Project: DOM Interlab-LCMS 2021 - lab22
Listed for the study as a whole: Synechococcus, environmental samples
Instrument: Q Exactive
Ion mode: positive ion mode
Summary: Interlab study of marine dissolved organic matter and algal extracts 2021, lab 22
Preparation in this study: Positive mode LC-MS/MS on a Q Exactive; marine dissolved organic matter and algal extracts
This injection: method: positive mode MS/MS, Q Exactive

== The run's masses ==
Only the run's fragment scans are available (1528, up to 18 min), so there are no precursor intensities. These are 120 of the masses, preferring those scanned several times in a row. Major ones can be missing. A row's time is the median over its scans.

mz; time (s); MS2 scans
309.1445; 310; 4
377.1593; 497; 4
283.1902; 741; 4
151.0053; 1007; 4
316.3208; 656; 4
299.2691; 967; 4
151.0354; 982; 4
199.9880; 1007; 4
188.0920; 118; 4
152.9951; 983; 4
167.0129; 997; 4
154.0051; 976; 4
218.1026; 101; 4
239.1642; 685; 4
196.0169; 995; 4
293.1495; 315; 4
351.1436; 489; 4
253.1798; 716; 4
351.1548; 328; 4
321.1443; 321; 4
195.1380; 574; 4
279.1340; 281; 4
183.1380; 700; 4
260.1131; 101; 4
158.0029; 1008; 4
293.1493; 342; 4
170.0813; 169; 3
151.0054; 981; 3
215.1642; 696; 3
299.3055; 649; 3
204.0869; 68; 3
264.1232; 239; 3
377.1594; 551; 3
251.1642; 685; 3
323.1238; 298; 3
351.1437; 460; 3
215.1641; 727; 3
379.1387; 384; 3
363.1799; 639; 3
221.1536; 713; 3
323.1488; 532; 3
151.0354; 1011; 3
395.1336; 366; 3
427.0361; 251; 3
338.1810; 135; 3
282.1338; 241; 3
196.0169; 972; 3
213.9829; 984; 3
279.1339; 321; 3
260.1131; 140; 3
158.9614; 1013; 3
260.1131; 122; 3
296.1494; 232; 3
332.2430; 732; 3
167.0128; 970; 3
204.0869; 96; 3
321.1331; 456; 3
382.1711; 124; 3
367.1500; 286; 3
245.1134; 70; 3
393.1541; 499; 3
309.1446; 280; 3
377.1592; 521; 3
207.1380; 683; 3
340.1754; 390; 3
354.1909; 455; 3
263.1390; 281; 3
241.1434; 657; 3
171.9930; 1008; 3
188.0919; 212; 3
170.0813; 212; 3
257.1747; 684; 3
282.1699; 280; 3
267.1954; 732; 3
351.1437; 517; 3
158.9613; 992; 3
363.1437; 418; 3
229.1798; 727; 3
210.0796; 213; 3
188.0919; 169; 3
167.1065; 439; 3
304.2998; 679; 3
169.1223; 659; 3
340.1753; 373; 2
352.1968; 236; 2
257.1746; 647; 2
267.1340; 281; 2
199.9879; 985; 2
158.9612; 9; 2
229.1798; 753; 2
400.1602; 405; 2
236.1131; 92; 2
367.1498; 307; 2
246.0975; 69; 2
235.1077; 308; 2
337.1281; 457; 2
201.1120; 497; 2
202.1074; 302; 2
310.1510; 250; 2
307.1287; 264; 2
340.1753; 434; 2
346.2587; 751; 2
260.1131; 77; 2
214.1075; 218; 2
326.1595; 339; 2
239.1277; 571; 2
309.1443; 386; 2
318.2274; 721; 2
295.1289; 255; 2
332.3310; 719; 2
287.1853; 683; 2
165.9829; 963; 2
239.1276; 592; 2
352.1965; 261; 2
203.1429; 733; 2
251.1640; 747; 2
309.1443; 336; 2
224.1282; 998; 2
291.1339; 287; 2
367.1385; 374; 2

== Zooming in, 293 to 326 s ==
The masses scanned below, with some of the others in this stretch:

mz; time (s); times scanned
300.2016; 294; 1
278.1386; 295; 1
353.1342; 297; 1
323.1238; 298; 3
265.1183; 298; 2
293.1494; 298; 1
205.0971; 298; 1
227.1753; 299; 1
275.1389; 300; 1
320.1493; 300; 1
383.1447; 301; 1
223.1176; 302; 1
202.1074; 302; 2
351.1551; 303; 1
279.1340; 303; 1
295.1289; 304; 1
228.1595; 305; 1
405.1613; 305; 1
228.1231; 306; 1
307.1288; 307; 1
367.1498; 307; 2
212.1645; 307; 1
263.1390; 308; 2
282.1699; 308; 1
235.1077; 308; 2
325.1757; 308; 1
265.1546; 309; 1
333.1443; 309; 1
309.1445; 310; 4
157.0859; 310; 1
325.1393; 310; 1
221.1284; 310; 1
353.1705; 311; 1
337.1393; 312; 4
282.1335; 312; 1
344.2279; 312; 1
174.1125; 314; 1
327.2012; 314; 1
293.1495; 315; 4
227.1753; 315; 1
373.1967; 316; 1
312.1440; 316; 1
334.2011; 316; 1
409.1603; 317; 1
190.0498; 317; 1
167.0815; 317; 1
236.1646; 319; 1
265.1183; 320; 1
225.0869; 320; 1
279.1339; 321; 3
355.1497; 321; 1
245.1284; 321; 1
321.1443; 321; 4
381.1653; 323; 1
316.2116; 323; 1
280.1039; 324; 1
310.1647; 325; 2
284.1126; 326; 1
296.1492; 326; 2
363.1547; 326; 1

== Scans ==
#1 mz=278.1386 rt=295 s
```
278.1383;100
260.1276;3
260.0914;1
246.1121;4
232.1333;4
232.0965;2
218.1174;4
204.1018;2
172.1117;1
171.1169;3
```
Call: The ion is C15H20NO4+. (p = 0.99)

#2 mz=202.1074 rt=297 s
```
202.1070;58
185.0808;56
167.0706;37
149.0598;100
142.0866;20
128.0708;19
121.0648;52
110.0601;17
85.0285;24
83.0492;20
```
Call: The ion is C9H16NO4+. (p = 0.97)

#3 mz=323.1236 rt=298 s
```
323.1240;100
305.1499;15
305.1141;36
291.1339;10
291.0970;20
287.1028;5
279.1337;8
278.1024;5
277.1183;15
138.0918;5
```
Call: The ion is C15H19N2O6+. (p = 0.99)

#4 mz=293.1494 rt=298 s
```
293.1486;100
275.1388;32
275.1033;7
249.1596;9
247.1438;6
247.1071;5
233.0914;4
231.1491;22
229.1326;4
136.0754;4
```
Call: The ion is C15H21N2O4+. (p = 1.00)

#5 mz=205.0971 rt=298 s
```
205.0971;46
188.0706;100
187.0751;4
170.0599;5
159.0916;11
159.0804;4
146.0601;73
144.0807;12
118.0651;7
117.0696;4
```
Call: Neutral formula C11H12N2O2 ([M+H]+); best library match Tryptophan, SMILES NC(Cc1c[nH]c2ccccc12)C(=O)O. Ambiguous: O=C(O)CNCc1c[nH]c2ccccc12 fits too.

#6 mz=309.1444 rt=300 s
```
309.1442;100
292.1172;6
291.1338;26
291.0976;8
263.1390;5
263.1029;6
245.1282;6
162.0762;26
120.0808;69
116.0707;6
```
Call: Ion C15H21N2O5+, likely [M+H]+ of C15H20N2O5; structure open. (p = 0.96) Class: Carboxylic acids and derivatives.

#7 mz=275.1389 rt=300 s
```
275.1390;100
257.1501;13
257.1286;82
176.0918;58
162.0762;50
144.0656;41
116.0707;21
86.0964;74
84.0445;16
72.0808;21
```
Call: Mass differences fit H2O to 257.1286. Tentative composition C15H19N2O3+. This ion alone may not settle the call. (p = 0.83)

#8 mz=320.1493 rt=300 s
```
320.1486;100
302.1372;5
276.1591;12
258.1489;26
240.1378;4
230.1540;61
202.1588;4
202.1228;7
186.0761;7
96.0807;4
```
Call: Ion C17H22NO5+, likely [M+H]+ of C17H21NO5; structure open. (p = 0.86)

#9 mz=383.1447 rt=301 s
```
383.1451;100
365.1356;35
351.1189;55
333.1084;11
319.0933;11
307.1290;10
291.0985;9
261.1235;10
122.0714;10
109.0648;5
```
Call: Tentative composition C17H23N2O8+. (p = 0.58)

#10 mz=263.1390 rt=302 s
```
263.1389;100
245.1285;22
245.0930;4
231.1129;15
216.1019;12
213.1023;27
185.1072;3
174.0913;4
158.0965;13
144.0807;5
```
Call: The ion is C14H19N2O3+. (p = 1.00)

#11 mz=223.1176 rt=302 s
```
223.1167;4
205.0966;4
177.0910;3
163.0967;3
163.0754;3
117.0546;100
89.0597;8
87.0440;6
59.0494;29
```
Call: Ion C9H19O6+, likely [M+H]+ of C9H18O6; structure open. (p = 0.98).
Candidates for C9H18O6 [M+H]+, with the chance of each:
  methyl 2-[2-[2-(2-hydroxyethoxy)ethoxy]ethoxy]acetate, COC(=O)COCCOCCOCCO 0.22
  2-[2-(2-hydroxyethoxy)ethoxy]ethyl 2-methoxyacetate, COCC(=O)OCCOCCOCCO 0.12
  none of these 0.66

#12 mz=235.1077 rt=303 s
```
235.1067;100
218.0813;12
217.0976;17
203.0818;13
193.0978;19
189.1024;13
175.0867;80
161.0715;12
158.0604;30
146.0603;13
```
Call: Mass differences fit H2O to 217.0976, C2H2O to 193.0978, CH2O2 to 189.1024, C2H4O2 to 175.0867. The ion is C12H15N2O3+. A better scan would help confirm this. (p = 0.98)

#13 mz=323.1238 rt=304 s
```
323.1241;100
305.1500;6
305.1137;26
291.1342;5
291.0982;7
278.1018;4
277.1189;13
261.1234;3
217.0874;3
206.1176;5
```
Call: Tentative composition C15H19N2O6+. (p = 0.53)

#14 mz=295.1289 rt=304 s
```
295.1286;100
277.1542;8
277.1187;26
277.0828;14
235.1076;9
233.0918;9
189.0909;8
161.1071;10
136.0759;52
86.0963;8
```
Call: Ion C14H19N2O5+, likely [M+H]+ of C14H18N2O5; structure open. (p = 0.87). Class: Carboxylic acids and derivatives.
Candidates for C14H18N2O5 [M+H]+, with the chance of each:
  Glutamylphenylalanine, NC(CCC(=O)NC(Cc1ccccc1)C(=O)O)C(=O)O 0.12
  YHP dipeptide, NC(Cc1ccc(O)cc1)C(=O)N1CC(O)CC1C(=O)O 0.04
  none of these 0.84

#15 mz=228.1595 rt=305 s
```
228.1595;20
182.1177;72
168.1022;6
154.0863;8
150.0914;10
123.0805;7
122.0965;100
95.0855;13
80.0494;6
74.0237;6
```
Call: Ion C12H22NO3+, likely [M+H]+ of C12H21NO3; structure open. (p = 0.82)

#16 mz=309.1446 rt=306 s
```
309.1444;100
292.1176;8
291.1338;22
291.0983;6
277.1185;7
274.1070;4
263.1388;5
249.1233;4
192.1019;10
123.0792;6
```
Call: The ion is C15H21N2O5+. (p = 0.98)

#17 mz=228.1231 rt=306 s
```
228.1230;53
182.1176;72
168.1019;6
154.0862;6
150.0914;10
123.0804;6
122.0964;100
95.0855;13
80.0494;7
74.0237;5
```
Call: Ion C11H18NO4+, likely [M+H]+ of C11H17NO4; structure open. (p = 0.91). Class: Carboxylic acids and derivatives.
Candidates for C11H17NO4 [M+H]+, with the chance of each:
  C=C(C)C1CNC(C(=O)O)C1CC(=O)OC (in silico) 0.15
  none of these 0.85

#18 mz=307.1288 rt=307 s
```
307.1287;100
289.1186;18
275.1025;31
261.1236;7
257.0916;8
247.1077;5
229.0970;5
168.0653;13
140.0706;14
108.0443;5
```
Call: The ion is C15H19N2O5+. (p = 0.98)

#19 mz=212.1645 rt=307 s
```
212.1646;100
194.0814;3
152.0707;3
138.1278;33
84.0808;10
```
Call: The ion is C12H22NO2+. (p = 1.00)

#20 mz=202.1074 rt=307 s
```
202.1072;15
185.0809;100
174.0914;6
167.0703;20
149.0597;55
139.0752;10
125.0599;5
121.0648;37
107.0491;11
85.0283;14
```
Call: The ion is C9H16NO4+. (p = 0.99)

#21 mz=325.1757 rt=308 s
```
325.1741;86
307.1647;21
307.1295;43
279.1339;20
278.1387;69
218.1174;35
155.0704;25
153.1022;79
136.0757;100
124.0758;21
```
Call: The ion is C16H25N2O5+. (p = 0.98)

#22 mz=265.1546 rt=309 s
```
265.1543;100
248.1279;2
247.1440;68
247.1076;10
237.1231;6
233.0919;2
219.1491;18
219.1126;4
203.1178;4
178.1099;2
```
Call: The ion is C14H21N2O3+. (p = 1.00)

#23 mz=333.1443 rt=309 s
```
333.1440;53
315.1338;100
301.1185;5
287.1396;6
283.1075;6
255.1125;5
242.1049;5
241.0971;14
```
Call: Ion C17H21N2O5+, likely [M+H]+ of C17H20N2O5; structure open. (p = 0.93)

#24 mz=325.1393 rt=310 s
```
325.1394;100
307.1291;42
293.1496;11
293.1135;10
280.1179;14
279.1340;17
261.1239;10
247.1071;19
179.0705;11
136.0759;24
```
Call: Ion C15H21N2O6+, likely [M+H]+ of C15H20N2O6; structure open. (p = 0.84)

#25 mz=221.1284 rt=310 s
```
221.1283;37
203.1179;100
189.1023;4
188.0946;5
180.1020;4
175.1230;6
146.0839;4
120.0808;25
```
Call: Ion C12H17N2O2+, likely [M+H]+ of C12H16N2O2; structure open. (p = 0.78)

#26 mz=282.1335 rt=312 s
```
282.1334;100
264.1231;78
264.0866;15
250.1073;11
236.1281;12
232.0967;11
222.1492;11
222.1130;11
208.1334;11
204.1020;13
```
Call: Ion C14H20NO5+, likely [M+H]+ of C14H19NO5; structure open. (p = 0.91)

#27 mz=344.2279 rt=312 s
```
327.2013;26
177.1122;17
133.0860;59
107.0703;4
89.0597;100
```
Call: [M+NH4]+ of C14H30O8: heptaethylene glycol, OCCOCCOCCOCCOCCOCCOCCO. (p = 0.96). Class: Organooxygen compounds.
Candidates for C14H30O8 [M+NH4]+, with the chance of each:
  heptaethylene glycol, OCCOCCOCCOCCOCCOCCOCCO 0.96
  none of these 0.04

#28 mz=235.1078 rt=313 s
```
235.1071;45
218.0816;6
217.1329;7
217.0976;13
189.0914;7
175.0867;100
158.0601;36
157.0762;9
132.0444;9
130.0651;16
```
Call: Ion C12H15N2O3+, likely [M+H]+ of C12H14N2O3; structure open. (p = 0.90).
Candidates for C12H14N2O3 [M+H]+, with the chance of each:
  COC(=O)C(N)CC1C(=O)Nc2ccccc21 (in silico) 0.15
  COC(=O)CC1c2ccccc2NC(=O)C1N 0.05
  COC(=O)C1CC2c3ccccc3NOC2N1 0.05
  COC(=O)C1CC2(O)c3ccccc3NC2N1 0.05
  none of these 0.70

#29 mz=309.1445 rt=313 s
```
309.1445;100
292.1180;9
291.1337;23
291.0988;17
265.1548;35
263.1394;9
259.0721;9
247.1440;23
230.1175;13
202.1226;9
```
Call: The ion is C15H21N2O5+. (p = 1.00)

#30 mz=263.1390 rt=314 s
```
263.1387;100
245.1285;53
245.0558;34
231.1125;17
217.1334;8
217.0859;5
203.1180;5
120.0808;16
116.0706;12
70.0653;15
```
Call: The ion is C14H19N2O3+. (p = 0.99)

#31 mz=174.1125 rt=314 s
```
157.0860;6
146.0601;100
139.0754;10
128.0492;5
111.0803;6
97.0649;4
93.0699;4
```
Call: Ion C8H16NO3+, likely [M+NH4]+ of C8H12O3; structure open. Some main peaks are unassigned, so the spectrum may be mixed.

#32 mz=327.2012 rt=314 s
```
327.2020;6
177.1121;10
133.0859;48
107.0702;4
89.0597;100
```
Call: Comes out with scan 27, and the two masses fit one molecule, C14H30O8, as [M+NH4]+ there and [M+H]+ here. That would make the ion C14H31O8+.

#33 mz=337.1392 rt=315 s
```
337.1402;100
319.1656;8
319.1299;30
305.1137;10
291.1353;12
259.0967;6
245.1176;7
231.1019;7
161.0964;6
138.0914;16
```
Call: The ion is C16H21N2O6+. (p = 0.95)

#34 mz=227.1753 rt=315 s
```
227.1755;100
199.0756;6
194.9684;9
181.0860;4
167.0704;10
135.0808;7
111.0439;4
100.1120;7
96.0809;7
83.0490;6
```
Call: Tentative composition C12H23N2O2+. This spectrum alone may not be enough to confirm it. (p = 0.81)

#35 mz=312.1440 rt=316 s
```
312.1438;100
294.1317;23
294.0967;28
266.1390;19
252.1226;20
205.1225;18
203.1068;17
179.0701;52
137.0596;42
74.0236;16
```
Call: Ion C15H22NO6+, likely [M+H]+ of C15H21NO6; structure open. (p = 0.94)

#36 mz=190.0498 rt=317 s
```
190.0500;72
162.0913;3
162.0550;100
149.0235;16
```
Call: Tentative composition C10H8NO3+. (p = 0.51).
Candidates for C10H7NO3 [M+H]+, with the chance of each:
  Kynurenic acid, O=C(O)c1cc(=O)c2ccccc2[nH]1 0.18
  none of these 0.82

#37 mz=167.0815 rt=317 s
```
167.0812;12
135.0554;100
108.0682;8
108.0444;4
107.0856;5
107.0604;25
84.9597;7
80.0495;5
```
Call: Ion C8H11N2O2+, likely [M+H]+ of C8H10N2O2; structure open. (p = 0.99)

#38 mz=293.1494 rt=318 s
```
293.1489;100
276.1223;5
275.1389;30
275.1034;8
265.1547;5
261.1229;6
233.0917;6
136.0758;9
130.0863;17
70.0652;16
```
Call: Tentative composition C15H21N2O4+. Possibly formed in the source. (p = 0.84)

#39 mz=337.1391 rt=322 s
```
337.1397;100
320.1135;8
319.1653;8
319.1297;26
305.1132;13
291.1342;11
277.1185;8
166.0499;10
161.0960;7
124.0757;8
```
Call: The ion is C16H21N2O6+. (p = 0.98)

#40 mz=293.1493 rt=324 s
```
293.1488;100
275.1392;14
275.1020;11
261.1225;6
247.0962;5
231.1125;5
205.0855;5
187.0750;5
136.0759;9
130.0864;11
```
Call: Mass differences fit H2O to 275.1392, CH4O to 261.1225. Ion C15H21N2O4+, likely [M+H]+ of C15H20N2O4; structure open. (p = 0.72)

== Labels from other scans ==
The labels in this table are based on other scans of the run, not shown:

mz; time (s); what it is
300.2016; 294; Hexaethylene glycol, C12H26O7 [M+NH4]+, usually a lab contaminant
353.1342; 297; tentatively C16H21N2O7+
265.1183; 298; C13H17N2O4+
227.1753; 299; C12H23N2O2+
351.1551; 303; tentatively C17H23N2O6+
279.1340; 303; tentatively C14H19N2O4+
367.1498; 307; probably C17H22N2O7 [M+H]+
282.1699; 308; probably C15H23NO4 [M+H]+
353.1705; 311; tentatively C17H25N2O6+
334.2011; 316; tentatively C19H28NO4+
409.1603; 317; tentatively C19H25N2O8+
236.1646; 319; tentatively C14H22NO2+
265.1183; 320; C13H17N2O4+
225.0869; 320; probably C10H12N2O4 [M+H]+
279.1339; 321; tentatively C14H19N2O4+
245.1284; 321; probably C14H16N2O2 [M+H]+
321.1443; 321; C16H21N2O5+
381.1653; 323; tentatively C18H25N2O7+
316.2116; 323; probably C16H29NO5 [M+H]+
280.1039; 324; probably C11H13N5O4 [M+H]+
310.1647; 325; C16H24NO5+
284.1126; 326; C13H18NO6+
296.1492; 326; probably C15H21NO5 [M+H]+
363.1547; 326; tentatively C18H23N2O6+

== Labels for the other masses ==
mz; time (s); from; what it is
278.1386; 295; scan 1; C15H20NO4+
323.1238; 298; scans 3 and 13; C15H19N2O6+
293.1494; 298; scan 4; C15H21N2O4+
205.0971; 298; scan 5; putatively Tryptophan or an isomer, C11H12N2O2 [M+H]+
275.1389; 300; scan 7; tentatively C15H19N2O3+
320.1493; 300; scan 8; probably C17H21NO5 [M+H]+
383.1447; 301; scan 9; tentatively C17H23N2O8+
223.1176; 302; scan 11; probably C9H18O6 [M+H]+
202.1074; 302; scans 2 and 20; C9H16NO4+
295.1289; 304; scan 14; probably C14H18N2O5 [M+H]+
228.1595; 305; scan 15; probably C12H21NO3 [M+H]+
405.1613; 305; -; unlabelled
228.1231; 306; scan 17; probably C11H17NO4 [M+H]+
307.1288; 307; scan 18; C15H19N2O5+
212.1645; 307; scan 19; C12H22NO2+
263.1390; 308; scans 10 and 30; C14H19N2O3+
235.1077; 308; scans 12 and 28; probably C12H14N2O3 [M+H]+
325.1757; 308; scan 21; C16H25N2O5+
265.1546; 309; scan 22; C14H21N2O3+
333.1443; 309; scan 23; probably C17H20N2O5 [M+H]+
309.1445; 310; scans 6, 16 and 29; probably C15H20N2O5 [M+H]+
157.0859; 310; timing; probably [M+H]+ of the molecule that gives 174.1125 (C8H12O3)
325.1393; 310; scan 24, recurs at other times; probably C15H20N2O6 [M+H]+ (perhaps background, or a peak's tail)
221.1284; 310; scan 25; probably C12H16N2O2 [M+H]+
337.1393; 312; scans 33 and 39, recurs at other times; C16H21N2O6+ (perhaps background, or a peak's tail)
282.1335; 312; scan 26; probably C14H19NO5 [M+H]+
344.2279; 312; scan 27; heptaethylene glycol, C14H30O8 [M+NH4]+, usually a lab contaminant
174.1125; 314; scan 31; probably C8H12O3 [M+NH4]+ (the spectrum may be mixed)
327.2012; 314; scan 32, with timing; probably [M+H]+ of the molecule that gives 344.2279 (heptaethylene glycol), usually a lab contaminant
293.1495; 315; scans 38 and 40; probably C15H20N2O4 [M+H]+
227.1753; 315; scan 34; tentatively C12H23N2O2+
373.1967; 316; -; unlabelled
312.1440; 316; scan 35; probably C15H21NO6 [M+H]+
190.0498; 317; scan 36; tentatively C10H8NO3+
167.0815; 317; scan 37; probably C8H10N2O2 [M+H]+
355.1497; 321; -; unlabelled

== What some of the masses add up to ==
- At 312 s, 2 masses probably come from one molecule, heptaethylene glycol (C14H30O8), usually a lab contaminant: 344.2279 [M+NH4]+ and 327.2012 [M+H]+.
- At 314 s, 2 masses probably come from one molecule, C8H12O3: 174.1125 [M+NH4]+ and 157.0859 [M+H]+.